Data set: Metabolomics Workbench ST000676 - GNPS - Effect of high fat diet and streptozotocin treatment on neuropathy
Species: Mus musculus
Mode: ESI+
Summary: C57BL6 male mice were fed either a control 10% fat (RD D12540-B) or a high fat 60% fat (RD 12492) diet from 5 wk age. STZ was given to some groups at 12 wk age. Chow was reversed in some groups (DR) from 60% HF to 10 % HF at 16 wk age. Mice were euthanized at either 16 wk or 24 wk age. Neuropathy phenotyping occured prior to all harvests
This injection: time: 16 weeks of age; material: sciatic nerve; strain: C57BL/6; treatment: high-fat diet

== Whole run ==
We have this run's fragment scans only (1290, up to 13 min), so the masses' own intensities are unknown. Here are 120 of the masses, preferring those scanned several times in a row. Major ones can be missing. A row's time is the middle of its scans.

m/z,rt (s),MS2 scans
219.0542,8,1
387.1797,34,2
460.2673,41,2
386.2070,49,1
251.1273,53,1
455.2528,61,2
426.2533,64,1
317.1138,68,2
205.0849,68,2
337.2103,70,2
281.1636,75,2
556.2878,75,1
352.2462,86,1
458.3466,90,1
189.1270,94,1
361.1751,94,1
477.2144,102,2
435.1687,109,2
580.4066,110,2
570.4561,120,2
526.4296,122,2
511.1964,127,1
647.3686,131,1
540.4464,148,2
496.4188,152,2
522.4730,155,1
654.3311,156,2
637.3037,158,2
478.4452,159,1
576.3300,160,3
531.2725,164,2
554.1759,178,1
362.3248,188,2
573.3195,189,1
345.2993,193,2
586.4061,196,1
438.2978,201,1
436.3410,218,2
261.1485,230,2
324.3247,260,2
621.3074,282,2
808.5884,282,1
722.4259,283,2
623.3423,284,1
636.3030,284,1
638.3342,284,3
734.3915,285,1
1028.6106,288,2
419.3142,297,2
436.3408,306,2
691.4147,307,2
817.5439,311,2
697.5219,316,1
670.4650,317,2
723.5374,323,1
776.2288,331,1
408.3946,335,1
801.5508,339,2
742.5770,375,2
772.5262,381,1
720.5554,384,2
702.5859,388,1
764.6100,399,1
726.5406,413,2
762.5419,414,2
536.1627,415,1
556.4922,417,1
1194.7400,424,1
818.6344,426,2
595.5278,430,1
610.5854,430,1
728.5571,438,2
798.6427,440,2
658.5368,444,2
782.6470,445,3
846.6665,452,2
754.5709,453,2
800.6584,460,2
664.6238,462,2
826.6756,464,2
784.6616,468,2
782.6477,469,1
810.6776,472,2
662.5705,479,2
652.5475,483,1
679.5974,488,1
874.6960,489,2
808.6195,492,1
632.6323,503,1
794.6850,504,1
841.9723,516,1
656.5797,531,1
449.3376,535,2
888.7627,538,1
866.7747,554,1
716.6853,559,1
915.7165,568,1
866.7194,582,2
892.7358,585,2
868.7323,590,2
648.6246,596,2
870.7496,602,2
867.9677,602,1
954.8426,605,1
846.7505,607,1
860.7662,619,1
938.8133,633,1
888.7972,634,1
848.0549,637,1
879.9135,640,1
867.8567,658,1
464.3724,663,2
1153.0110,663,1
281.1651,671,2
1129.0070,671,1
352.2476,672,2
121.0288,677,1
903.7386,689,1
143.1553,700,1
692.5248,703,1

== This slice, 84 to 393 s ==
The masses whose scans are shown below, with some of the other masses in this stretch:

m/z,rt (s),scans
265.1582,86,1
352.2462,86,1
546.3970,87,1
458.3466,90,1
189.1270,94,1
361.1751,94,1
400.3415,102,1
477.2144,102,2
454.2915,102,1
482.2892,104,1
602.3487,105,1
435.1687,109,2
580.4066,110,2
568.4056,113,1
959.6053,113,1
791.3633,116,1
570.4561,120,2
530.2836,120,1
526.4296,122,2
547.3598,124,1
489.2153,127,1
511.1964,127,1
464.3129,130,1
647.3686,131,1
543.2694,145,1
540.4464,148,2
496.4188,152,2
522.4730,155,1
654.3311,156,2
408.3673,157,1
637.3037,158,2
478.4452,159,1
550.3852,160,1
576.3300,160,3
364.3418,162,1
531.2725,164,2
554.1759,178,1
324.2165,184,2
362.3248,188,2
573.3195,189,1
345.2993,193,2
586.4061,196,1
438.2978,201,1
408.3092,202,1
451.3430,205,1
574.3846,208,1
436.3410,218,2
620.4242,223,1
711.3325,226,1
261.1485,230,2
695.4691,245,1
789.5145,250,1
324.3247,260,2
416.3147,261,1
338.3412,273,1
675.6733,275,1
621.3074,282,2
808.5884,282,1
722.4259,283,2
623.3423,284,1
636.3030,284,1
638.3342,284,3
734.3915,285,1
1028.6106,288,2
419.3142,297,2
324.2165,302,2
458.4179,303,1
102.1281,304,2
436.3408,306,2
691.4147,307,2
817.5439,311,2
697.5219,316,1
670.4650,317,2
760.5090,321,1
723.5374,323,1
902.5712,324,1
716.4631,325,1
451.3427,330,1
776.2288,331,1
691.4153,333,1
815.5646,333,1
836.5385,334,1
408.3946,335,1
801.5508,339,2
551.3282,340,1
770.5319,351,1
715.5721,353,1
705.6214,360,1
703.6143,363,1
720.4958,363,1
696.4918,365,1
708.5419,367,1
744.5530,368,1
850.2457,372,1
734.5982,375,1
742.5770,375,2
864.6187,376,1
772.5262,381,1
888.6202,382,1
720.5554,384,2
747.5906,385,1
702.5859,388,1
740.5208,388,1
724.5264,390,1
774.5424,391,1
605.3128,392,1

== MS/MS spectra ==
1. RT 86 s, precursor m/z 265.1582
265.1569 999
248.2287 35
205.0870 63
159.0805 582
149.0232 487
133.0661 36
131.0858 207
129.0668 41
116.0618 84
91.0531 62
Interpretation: Ion C19H21O+, likely [M+H]+ of C19H20O; structure open.
Fragment ions: 91.0531: C7H7+; 116.0618: C9H8+•; 131.0858: C10H11+; 159.0805: C11H11O+; 265.1569: C19H21O+ precursor
Chance of each structure for C19H20O [M+H]+: Cc1ccc(C(=O)C=Cc2ccc(C)c(C)c2)c(C)c1: 0.04; 1,3-bis(3,4-dimethylphenyl)prop-2-en-1-one, Cc1ccc(C=CC(=O)c2ccc(C)c(C)c2)cc1C: 0.03; Cc1cc(C)cc(C(=O)C=Cc2ccc(C)cc2C)c1: 0.03; other: 0.90

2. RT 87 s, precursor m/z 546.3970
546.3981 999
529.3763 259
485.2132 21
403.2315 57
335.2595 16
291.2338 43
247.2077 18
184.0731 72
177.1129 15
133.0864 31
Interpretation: Ion C29H56NO8+, likely [M+NH4]+ of C29H52O8; structure open. Likely class: Benzene and substituted derivatives.
Fragment ions: 403.2315: C20H35O8+; 529.3763: C29H53O8+ (loss of NH3); 546.3981: C29H56NO8+ precursor
Chance of each structure for C29H52O8 [M+NH4]+: CCCCCCC(C)(C)c1ccc(OCCOCCOCCOCCOCCOCCOCCO)cc1: 0.31; CCCCCCCCCc1ccc(OCCOCCOCCOCCOCCOCCOCCO)cc1: 0.15; CCC(C)CCC(CC)c1ccc(OCCOCCOCCOCCOCCOCCOCCO)cc1: 0.05; CC(C)CCCCCCc1ccc(OCCOCCOCCOCCOCCOCCOCCO)cc1: 0.04; other: 0.45

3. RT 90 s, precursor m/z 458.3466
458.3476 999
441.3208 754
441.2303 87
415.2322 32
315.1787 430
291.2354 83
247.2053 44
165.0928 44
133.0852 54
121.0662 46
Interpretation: Ion C25H48NO6+, likely [M+NH4]+ of C25H44O6; structure open. Likely class: Benzene and substituted derivatives.
Fragment ions: 247.2053: C17H27O+; 315.1787: C16H27O6+; 441.3208: C25H45O6+ (loss of NH3); 458.3476: C25H48NO6+ precursor
Chance of each structure for C25H44O6 [M+NH4]+: CCCCCCC(C)(C)c1ccc(OCCOCCOCCOCCOCCO)cc1: 0.50; CCCCCCCCCc1ccc(OCCOCCOCCOCCOCCO)cc1: 0.06; CCC(C)CCC(CC)c1ccc(OCCOCCOCCOCCOCCO)cc1: 0.04; CCCCCC(C)(CC)c1ccc(OCCOCCOCCOCCOCCO)cc1: 0.04; other: 0.36

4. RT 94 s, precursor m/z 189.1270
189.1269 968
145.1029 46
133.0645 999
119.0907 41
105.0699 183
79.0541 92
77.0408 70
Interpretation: Ion formula C13H17O+; adduct and structure open.
Fragment ions: 79.0541: C6H7+; 105.0699: C8H9+ (loss of C5H8O); 133.0645: C9H9O+ (loss of C4H8); 189.1269: C13H17O+ precursor
Chance of each structure for C13H16O [M+H]+: 1-(4-ethylphenyl)-3-methylbut-2-en-1-one, CCc1ccc(C(=O)C=C(C)C)cc1: 0.12; other: 0.88

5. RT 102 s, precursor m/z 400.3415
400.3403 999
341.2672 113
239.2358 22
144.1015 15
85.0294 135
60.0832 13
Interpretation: [M]+ of CAR 16:0, C23H46NO4; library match, given at the level the spectrum supports. Compound class: acylcarnitine.
Fragment ions: 85.0294: C4H5O2+; 144.1015: C7H14NO2+; 239.2358: C16H31O+; 341.2672: C20H37O4+ (loss of C3H9N); 400.3403: C23H46NO4+ precursor

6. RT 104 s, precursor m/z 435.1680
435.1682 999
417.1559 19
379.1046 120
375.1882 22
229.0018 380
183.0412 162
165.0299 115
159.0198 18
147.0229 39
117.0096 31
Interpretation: Ion C19H33O7P2+, likely [M+H]+ of C19H32O7P2; structure open.
Fragment ions: 159.0198: C6H8O3P+; 229.0018: C5H11O6P2+; 379.1046: C15H25O7P2+ (loss of C4H8); 435.1682: C19H33O7P2+ precursor
Chance of each structure for C19H32O7P2 [M+H]+: CC(C)(C)c1ccc(OP2OCC(CO)(COP(O)O)CO2)c(C(C)(C)C)c1 (in silico): 0.18; other: 0.82

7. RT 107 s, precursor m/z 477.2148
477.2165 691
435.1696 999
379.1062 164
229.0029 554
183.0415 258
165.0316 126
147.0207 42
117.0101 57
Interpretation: Tentative composition C22H39O7P2+. Likely class: Benzene and substituted derivatives.
Fragment ions: 147.0207: C5H8O3P+; 165.0316: C5H10O4P+; 229.0029: C5H11O6P2+; 379.1062: C15H25O7P2+ (loss of C7H14); 435.1696: C19H33O7P2+ (loss of C3H6); 477.2165: C22H39O7P2+ precursor

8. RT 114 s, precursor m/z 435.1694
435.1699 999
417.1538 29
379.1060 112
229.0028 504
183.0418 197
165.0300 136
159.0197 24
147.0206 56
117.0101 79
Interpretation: Ion C19H33O7P2+, likely [M+H]+ of C19H32O7P2; structure open. Likely class: Benzene and substituted derivatives.
Fragment ions: 147.0206: C5H8O3P+; 159.0197: C6H8O3P+; 165.0300: C5H10O4P+; 229.0028: C5H11O6P2+; 379.1060: C15H25O7P2+ (loss of C4H8); 435.1699: C19H33O7P2+ precursor
Chance of each structure for C19H32O7P2 [M+H]+: CC(C)(C)c1ccc(OP2OCC(CO)(COP(O)O)CO2)c(C(C)(C)C)c1 (in silico): 0.20; other: 0.80

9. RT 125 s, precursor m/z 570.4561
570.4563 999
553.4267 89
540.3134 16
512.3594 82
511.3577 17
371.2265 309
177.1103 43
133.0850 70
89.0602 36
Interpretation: Ion C29H64NO9+, likely [M+NH4]+ of C29H60O9; structure open. A better scan would help confirm this.
Fragment ions: 89.0602: C4H9O2+; 133.0850: C6H13O3+; 371.2265: C16H35O9+; 570.4563: C29H64NO9+ precursor
Chance of each structure for C29H60O9 [M+NH4]+: CCCCCCCCCCCC(C)OCCOCCOCCOCCOCCOCCOCCOCCO: 0.20; CCCCCCCCCCCCCOCCOCCOCCOCCOCCOCCOCCOCCO: 0.10; CC(C)CCCCCCCCCCOCCOCCOCCOCCOCCOCCOCCOCCO: 0.03; other: 0.67

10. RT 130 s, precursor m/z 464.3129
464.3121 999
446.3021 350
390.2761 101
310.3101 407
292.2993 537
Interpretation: Ion formula C23H47NO6P+; adduct and structure open. Likely class: Glycerophospholipids.
Fragment ions: 292.2993: C20H38N+; 310.3101: C20H40NO+; 390.2761: C20H41NO4P+ (loss of C3H6O2); 446.3021: C23H45NO5P+ (loss of H2O); 464.3121: C23H47NO6P+ precursor

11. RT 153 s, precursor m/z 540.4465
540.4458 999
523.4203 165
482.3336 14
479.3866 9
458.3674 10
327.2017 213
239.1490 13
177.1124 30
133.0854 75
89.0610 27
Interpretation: Ion C28H62NO8+, likely [M+NH4]+ of C28H58O8; structure open.
Fragment ions: 239.1490: C10H23O6+; 327.2017: C14H31O8+; 523.4203: C28H59O8+ (loss of NH3); 540.4458: C28H62NO8+ precursor
Chance of each structure for C28H58O8 [M+NH4]+: CCCCCCCCCCCCCCOCCOCCOCCOCCOCCOCCOCCO: 0.26; CCCCCCCCCCCCC(C)OCCOCCOCCOCCOCCOCCOCCO (in silico): 0.06; other: 0.68

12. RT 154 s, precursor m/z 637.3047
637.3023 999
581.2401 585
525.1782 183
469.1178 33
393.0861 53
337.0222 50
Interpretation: Tentative composition C33H51O8P2+. Another ion of the same compound would help confirm this.
Fragment ions: 337.0222: C11H15O8P2+; 393.0861: C15H23O8P2+; 469.1178: C21H27O8P2+; 525.1782: C25H35O8P2+; 581.2401: C29H43O8P2+ (loss of C4H8); 637.3023: C33H51O8P2+ precursor

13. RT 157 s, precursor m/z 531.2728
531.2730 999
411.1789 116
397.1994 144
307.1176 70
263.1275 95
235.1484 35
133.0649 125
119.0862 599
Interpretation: Tentative composition C33H39O6+. Another ion of the same compound would help confirm this.
Fragment ions: 119.0862: C9H11+; 133.0649: C9H9O+; 235.1484: C18H19+; 263.1275: C15H19O4+; 307.1176: C16H19O6+; 397.1994: C24H29O5+; 411.1789: C24H27O6+; 531.2730: C33H39O6+ precursor

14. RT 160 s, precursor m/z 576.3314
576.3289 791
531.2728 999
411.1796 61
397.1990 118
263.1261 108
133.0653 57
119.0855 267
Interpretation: Formula candidates: C35H46NO6+, score 0.14. Mass differences fit C2H7N to 531.2728. Fragments with one fitting formula: 119.0855 C9H11+.

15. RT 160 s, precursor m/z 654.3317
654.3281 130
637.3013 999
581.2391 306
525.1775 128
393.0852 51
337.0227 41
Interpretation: Tentatively CC(C)(C)c1ccc(OP2(=O)OCC3(CO2)COP(=O)(Oc2ccc(C(C)(C)C)cc2C(C)(C)C)OC3)c(C(C)(C)C)c1 (C33H50O8P2, [M+NH4]+).
Fragment ions: 337.0227: C11H15O8P2+; 393.0852: C15H23O8P2+; 525.1775: C25H35O8P2+; 581.2391: C29H43O8P2+ (loss of C4H11N); 637.3013: C33H51O8P2+ (loss of NH3); 654.3281: C33H54NO8P2+ precursor
Chance of each structure for C33H50O8P2 [M+NH4]+: CC(C)(C)c1ccc(OP2(=O)OCC3(CO2)COP(=O)(Oc2ccc(C(C)(C)C)cc2C(C)(C)C)OC3)c(C(C)(C)C)c1: 0.63; other: 0.37

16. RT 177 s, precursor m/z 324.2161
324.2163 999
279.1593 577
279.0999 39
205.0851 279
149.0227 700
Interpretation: Tentative composition C18H30NO4+. A better scan would help confirm this.
Fragment ions: 149.0227: C8H5O3+; 279.1593: C16H23O4+ (loss of C2H7N); 324.2163: C18H30NO4+ precursor

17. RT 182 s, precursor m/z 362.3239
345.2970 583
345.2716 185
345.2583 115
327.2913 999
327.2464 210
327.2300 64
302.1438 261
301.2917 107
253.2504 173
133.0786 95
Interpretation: Tentative composition C20H44NO4+. Another ion of the same compound would help confirm this.

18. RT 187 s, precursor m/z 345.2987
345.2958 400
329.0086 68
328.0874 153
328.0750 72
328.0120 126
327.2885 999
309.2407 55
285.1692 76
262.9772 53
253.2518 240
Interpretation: Ion formula C20H41O4+; adduct and structure open.
Fragment ions: 253.2518: C17H33O+ (loss of C3H8O3); 327.2885: C20H39O3+ (loss of H2O); 345.2958: C20H41O4+ precursor

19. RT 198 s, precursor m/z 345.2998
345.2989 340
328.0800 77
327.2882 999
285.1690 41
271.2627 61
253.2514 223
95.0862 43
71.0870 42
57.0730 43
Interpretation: A weak lead: MG 17:0, C20H40O4, [M+H]+.
Fragment ions: 95.0862: C7H11+; 253.2514: C17H33O+ (loss of C3H8O3); 271.2627: C17H35O2+ (loss of C3H6O2); 327.2882: C20H39O3+ (loss of H2O); 345.2989: C20H41O4+ precursor

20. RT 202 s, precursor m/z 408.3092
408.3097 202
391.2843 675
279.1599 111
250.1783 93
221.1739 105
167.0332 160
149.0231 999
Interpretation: Ion C24H42NO4+, likely [M+NH4]+ of C24H38O4; structure open. Likely class: Benzene and substituted derivatives.
Fragment ions: 149.0231: C8H5O3+; 167.0332: C8H7O4+; 221.1739: C11H25O4+; 279.1599: C16H23O4+; 391.2843: C24H39O4+ (loss of NH3); 408.3097: C24H42NO4+ precursor

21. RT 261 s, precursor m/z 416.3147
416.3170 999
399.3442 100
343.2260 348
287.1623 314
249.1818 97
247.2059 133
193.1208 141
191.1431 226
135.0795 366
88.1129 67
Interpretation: Ion formula C26H42NO3+; adduct and structure open. Likely class: Benzene and substituted derivatives.
Fragment ions: 135.0795: C9H11O+; 191.1431: C13H19O+; 247.2059: C17H27O+; 287.1623: C18H23O3+; 343.2260: C22H31O3+ (loss of C4H11N); 416.3170: C26H42NO3+ precursor
Chance of each structure for C26H38O3 [M+NH4]+: CC(C)(C)c1ccc(OCCCOCCCOc2ccc(C(C)(C)C)cc2)cc1 (in silico): 0.11; other: 0.89

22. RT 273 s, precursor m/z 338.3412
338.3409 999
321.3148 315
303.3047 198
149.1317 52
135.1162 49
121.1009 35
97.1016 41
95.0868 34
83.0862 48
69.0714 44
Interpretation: Ion formula C22H44NO+; adduct and structure open. Likely class: Fatty Acyls.
Fragment ions: 83.0862: C6H11+; 97.1016: C7H13+; 121.1009: C9H13+; 135.1162: C10H15+; 149.1317: C11H17+; 303.3047: C22H39+ (loss of H2O + NH3); 321.3148: C22H41O+ (loss of NH3); 338.3409: C22H44NO+ precursor

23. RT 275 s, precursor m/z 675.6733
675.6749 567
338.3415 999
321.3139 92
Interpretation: Ion formula C44H87N2O2+; adduct and structure open. Likely class: Fatty Acyls.
Fragment ions: 321.3139: C22H41O+; 338.3415: C22H44NO+; 675.6749: C44H87N2O2+ precursor

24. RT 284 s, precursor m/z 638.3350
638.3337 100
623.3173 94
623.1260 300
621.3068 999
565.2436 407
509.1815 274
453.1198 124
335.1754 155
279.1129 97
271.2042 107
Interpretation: Tentative composition C33H54NO7P2+.
Fragment ions: 271.2042: C19H27O+; 453.1198: C21H27O7P2+; 621.3068: C33H51O7P2+ (loss of NH3); 638.3337: C33H54NO7P2+ precursor
Chance of each structure for C33H50O7P2 [M+NH4]+: CC(C)(C)c1ccc(OP2OCC3(CO2)COP(=O)(Oc2ccc(C(C)(C)C)cc2C(C)(C)C)OC3)c(C(C)(C)C)c1: 0.39; other: 0.61

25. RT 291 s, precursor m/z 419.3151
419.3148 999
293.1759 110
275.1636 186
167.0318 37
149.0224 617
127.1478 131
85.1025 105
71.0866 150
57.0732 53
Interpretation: Likely Diisononyl phthalate, CC(C)CCCCCCOC(=O)c1ccccc1C(=O)OCCCCCCC(C)C or a close isomer (C26H42O4, [M+H]+). Likely class: Benzene and substituted derivatives.
Fragment ions: 127.1478: C9H19+; 149.0224: C8H5O3+; 275.1636: C17H23O3+; 293.1759: C17H25O4+; 419.3148: C26H43O4+ precursor

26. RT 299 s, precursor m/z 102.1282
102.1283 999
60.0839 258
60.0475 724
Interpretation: Tentative composition C6H16N+.

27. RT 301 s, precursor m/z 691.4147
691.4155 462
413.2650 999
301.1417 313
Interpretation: Tentative composition C40H60NaO8+.
Fragment ions: 413.2650: C24H38NaO4+; 691.4155: C40H60NaO8+ precursor

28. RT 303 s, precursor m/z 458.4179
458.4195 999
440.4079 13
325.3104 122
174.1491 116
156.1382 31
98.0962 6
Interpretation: Ion C27H56NO4+, likely [M+H]+ of C27H55NO4; structure open. Likely class: Fatty Acyls.
Fragment ions: 98.0962: C6H12N+; 156.1382: C9H18NO+; 174.1491: C9H20NO2+; 325.3104: C21H41O2+; 440.4079: C27H54NO3+ (loss of H2O); 458.4195: C27H56NO4+ precursor
Chance of each structure for C27H55NO4 [M+H]+: CCCCCCCCCCCCCCCCCC(=O)OC(C)CN(CC(C)O)CC(C)O (in silico): 0.10; other: 0.90

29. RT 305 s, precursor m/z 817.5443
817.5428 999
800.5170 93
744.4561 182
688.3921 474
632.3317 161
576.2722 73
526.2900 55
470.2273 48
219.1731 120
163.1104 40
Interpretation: Tentative composition C48H73N4O7+. Likely class: Benzene and substituted derivatives. A better scan would help confirm this.
Fragment ions: 470.2273: C25H32N3O6+; 526.2900: C29H40N3O6+; 576.2722: C32H38N3O7+; 632.3317: C36H46N3O7+; 688.3921: C40H54N3O7+; 744.4561: C44H62N3O7+ (loss of C4H11N); 800.5170: C48H70N3O7+ (loss of NH3); 817.5428: C48H73N4O7+ precursor

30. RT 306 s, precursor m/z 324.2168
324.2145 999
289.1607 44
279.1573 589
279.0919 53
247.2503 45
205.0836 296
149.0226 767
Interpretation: Ion formula C18H30NO4+; adduct and structure open. A better scan would help confirm this.
Fragment ions: 149.0226: C8H5O3+; 279.1573: C16H23O4+ (loss of C2H7N); 324.2145: C18H30NO4+ precursor

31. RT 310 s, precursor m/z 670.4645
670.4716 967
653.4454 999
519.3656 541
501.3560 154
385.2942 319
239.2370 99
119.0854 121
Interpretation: Tentative composition C40H64NO7+.
Fragment ions: 119.0854: C9H11+; 239.2370: C16H31O+; 385.2942: C22H41O5+; 501.3560: C31H49O5+; 519.3656: C31H51O6+; 670.4716: C40H64NO7+ precursor

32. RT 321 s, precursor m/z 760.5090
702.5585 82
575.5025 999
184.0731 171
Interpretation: [M+H]+ of PS 34:2, C40H74NO10P (rule-based lipid annotation).
Fragment ions: 575.5025: C37H67O4+

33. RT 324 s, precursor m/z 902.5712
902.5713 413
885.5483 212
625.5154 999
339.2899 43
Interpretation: Lipid: PI 38:5 (C47H81O13P, [M+NH4]+). Sum composition; the individual chains are not resolved.
Fragment ions: 339.2899: C21H39O3+; 885.5483: C47H82O13P+ (loss of NH3); 902.5713: C47H85NO13P+ precursor

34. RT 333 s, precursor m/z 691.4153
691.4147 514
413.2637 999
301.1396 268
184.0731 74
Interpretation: Ion C40H60NaO8+, likely [M+Na]+ of C40H60O8; structure open.
Fragment ions: 301.1396: C16H22NaO4+; 413.2637: C24H38NaO4+; 691.4147: C40H60NaO8+ precursor

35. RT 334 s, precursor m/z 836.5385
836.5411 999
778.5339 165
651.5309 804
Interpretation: Fragments are those of a phosphatidylserine. Mass fits PS 40:6, C46H78NO10P, as [M+H]+.
Fragment ions: 778.5339: C44H77NO8P+ (loss of C2H2O2); 836.5411: C46H79NO10P+ precursor

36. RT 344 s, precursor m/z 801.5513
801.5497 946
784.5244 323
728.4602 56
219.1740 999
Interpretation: Tentatively Irganox 3114, CC(C)(C)c1cc(Cn2c(=O)n(Cc3cc(C(C)(C)C)c(O)c(C(C)(C)C)c3)c(=O)n(Cc3cc(C(C)(C)C)c(O)c(C(C)(C)C)c3)c2=O)cc(C(C)(C)C)c1O (C48H69N3O6, [M+NH4]+). Likely class: Benzene and substituted derivatives.
Fragment ions: 219.1740: C15H23O+; 728.4602: C44H62N3O6+ (loss of C4H11N); 784.5244: C48H70N3O6+ (loss of NH3); 801.5497: C48H73N4O6+ precursor
Chance of each structure for C48H69N3O6 [M+NH4]+: Irganox 3114, CC(C)(C)c1cc(Cn2c(=O)n(Cc3cc(C(C)(C)C)c(O)c(C(C)(C)C)c3)c(=O)n(Cc3cc(C(C)(C)C)c(O)c(C(C)(C)C)c3)c2=O)cc(C(C)(C)C)c1O: 0.66; other: 0.34

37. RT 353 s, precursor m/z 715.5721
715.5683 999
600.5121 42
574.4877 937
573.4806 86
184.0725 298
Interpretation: Formula candidates: C40H80N2O6P+, score 0.65. The first would be C40H79N2O6P as [M+H]+. If C40H80N2O6P+: assigned product ions: 600.5121 C35H71NO4P+, 184.0725 C5H15NO4P+.

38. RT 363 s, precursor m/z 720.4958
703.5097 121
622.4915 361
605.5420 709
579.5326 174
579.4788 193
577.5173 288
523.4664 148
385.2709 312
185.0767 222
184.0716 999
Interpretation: Ion formula C41H71NO7P+; adduct and structure open.

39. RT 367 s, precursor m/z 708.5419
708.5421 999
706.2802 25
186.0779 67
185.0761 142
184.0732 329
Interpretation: Probably PC 30:0, C38H76NO8P, as [M+H]+. What was isolated is the M+2 isotope of that ion.

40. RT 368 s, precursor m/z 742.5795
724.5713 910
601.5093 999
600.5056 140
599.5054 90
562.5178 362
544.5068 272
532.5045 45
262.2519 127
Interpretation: Ion formula C42H80NO9+; adduct and structure open. Likely class: Sphingolipids.
Fragment ions: 262.2519: C18H32N+; 544.5068: C36H66NO2+; 562.5178: C36H68NO3+; 599.5054: C39H67O4+; 724.5713: C42H78NO8+ (loss of H2O)

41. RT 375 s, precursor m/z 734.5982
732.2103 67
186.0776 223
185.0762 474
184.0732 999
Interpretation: Probably PC O-33:0, C41H84NO7P, as [M+H]+. A better scan would help confirm this.
Fragment ions: 184.0732: C5H15NO4P+

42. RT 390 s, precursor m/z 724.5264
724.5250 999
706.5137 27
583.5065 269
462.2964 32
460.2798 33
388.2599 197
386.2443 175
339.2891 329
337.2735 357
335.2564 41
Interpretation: A weak lead: PE O-36:5, C41H74NO7P, [M+H]+.
Fragment ions: 335.2564: C21H35O3+; 337.2735: C21H37O3+; 339.2891: C21H39O3+; 386.2443: C20H37NO4P+; 388.2599: C20H39NO4P+; 460.2798: C23H43NO6P+; 462.2964: C23H45NO6P+; 583.5065: C39H67O3+; 706.5137: C41H73NO6P+ (loss of H2O); 724.5250: C41H75NO7P+ precursor

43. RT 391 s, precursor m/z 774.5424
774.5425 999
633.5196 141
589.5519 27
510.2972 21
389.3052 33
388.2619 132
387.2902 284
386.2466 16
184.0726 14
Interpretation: A weak lead: PE O-40:8, C45H76NO7P, [M+H]+.
Fragment ions: 184.0726: C5H15NO4P+; 387.2902: C25H39O3+; 389.3052: C25H41O3+; 510.2972: C27H45NO6P+; 589.5519: C39H73O3+; 774.5425: C45H77NO7P+ precursor

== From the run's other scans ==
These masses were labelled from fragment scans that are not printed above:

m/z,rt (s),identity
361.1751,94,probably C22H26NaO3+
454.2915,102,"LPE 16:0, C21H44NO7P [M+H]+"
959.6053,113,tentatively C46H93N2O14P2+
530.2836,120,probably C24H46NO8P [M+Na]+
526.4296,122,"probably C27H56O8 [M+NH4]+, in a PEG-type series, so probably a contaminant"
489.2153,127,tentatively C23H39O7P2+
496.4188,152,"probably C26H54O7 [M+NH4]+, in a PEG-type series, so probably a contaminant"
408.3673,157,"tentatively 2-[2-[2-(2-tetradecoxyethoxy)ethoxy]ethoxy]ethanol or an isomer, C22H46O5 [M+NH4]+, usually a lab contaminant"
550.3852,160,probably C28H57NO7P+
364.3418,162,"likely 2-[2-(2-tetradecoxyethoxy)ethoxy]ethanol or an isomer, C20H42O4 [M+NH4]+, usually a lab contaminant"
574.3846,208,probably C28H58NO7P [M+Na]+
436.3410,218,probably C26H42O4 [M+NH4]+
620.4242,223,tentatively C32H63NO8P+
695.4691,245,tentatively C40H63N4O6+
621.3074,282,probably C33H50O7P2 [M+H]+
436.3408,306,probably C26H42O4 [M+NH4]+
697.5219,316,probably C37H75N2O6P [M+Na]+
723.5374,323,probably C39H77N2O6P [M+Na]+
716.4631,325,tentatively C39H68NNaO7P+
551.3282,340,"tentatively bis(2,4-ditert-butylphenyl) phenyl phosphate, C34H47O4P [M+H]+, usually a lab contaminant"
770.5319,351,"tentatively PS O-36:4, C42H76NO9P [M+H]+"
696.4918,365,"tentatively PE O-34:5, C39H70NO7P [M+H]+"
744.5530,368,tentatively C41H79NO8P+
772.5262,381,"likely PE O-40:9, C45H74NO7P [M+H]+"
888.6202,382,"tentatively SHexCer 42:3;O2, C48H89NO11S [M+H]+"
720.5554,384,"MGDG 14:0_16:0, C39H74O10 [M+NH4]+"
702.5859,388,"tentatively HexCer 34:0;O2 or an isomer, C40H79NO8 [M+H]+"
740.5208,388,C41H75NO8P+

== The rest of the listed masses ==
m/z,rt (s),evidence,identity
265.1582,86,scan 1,probably C19H20O [M+H]+
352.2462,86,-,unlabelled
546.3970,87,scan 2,probably C29H52O8 [M+NH4]+
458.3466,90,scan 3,probably C25H44O6 [M+NH4]+
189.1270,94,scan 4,C13H17O+
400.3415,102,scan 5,"putatively CAR 16:0, C23H46NO4 [M]+"
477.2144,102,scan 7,tentatively C22H39O7P2+
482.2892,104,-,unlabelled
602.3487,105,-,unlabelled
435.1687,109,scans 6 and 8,probably C19H32O7P2 [M+H]+
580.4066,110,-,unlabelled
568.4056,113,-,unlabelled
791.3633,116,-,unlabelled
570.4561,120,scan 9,"probably C29H60O9 [M+NH4]+, in a PEG-type series, so probably a contaminant"
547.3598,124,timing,"probably [M+K]+ of the molecule that gives 526.4296 (C27H56O8), in a PEG-type series, so probably a contaminant"
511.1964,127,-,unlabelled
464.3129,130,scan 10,C23H47NO6P+
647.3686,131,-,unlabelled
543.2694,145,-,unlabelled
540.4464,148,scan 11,"probably C28H58O8 [M+NH4]+, in a PEG-type series, so probably a contaminant"
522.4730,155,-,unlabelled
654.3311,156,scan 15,"tentatively CC(C)(C)c1ccc(OP2(=O)OCC3(CO2)COP(=O)(Oc2ccc(C(C)(C)C)cc2C(C)(C)C)OC3)c(C(C)(C)C)c1, C33H50O8P2 [M+NH4]+, usually a lab contaminant"
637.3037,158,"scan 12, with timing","probably [M+H]+ of the molecule that gives 654.3311 (C33H50O8P2), usually a lab contaminant"
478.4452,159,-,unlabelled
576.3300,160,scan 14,unlabelled
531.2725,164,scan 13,tentatively C33H39O6+
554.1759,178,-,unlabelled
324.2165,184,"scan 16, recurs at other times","tentatively C18H30NO4+ (perhaps background, or a peak's tail)"
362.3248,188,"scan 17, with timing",probably [M+NH4]+ of the molecule that gives 345.2993 (tentatively MG 17:0)
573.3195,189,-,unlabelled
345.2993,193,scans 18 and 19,"tentatively MG 17:0, C20H40O4 [M+H]+"
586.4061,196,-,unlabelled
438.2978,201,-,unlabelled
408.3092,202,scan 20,probably C24H38O4 [M+NH4]+
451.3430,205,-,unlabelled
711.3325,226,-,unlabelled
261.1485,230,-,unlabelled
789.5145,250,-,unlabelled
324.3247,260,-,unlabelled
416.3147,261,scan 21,C26H42NO3+
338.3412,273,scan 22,C22H44NO+
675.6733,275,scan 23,C44H87N2O2+
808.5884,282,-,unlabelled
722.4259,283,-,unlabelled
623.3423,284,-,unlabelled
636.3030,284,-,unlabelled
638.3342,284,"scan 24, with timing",probably [M+NH4]+ of the molecule that gives 621.3074 (C33H50O7P2)
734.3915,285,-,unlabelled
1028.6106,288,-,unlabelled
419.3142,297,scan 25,"likely Diisononyl phthalate or an isomer, C26H42O4 [M+H]+, usually a lab contaminant"
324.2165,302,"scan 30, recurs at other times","probably C18H30NO4+ (perhaps background, or a peak's tail)"
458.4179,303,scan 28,probably C27H55NO4 [M+H]+
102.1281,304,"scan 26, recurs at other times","tentatively C6H16N+ (perhaps background, or a peak's tail)"
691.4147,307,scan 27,tentatively C40H60NaO8+
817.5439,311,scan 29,tentatively C48H73N4O7+
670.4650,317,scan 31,tentatively C40H64NO7+
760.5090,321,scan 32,"PS 34:2, C40H74NO10P [M+H]+"
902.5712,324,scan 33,"PI 38:5, C47H81O13P [M+NH4]+"
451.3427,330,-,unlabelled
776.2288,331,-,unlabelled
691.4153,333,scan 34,probably C40H60O8 [M+Na]+
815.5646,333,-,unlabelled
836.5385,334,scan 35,"PS 40:6, C46H78NO10P [M+H]+"
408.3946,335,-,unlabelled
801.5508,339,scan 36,"tentatively Irganox 3114, C48H69N3O6 [M+NH4]+, usually a lab contaminant"
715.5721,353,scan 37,unlabelled
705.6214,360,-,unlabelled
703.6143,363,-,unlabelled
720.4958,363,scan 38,probably C41H71NO7P+
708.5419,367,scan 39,perhaps an isotope peak of C38H77NO8P+
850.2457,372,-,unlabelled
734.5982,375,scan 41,"likely PC O-33:0, C41H84NO7P [M+H]+"
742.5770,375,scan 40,C42H80NO9+
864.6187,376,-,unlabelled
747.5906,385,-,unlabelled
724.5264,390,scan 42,"tentatively PE O-36:5, C41H74NO7P [M+H]+"
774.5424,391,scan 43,"tentatively PE O-40:8, C45H76NO7P [M+H]+"
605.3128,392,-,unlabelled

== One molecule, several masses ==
- At 122 s, 2 masses probably come from one molecule, C27H56O8, in a PEG-type series, so probably a contaminant: 526.4296 [M+NH4]+ and 547.3598 [M+K]+.
- At 156 s, 2 masses probably come from one molecule, tentatively CC(C)(C)c1ccc(OP2(=O)OCC3(CO2)COP(=O)(Oc2ccc(C(C)(C)C)cc2C(C)(C)C)OC3)c(C(C)(C)C)c1 (C33H50O8P2), usually a lab contaminant: 654.3311 [M+NH4]+ and 637.3037 [M+H]+.
- At 193 s, 2 masses probably come from one molecule, tentatively MG 17:0 (C20H40O4): 345.2993 [M+H]+ and 362.3248 [M+NH4]+.
- At 282 s, 2 masses probably come from one molecule, C33H50O7P2: 621.3074 [M+H]+ and 638.3342 [M+NH4]+.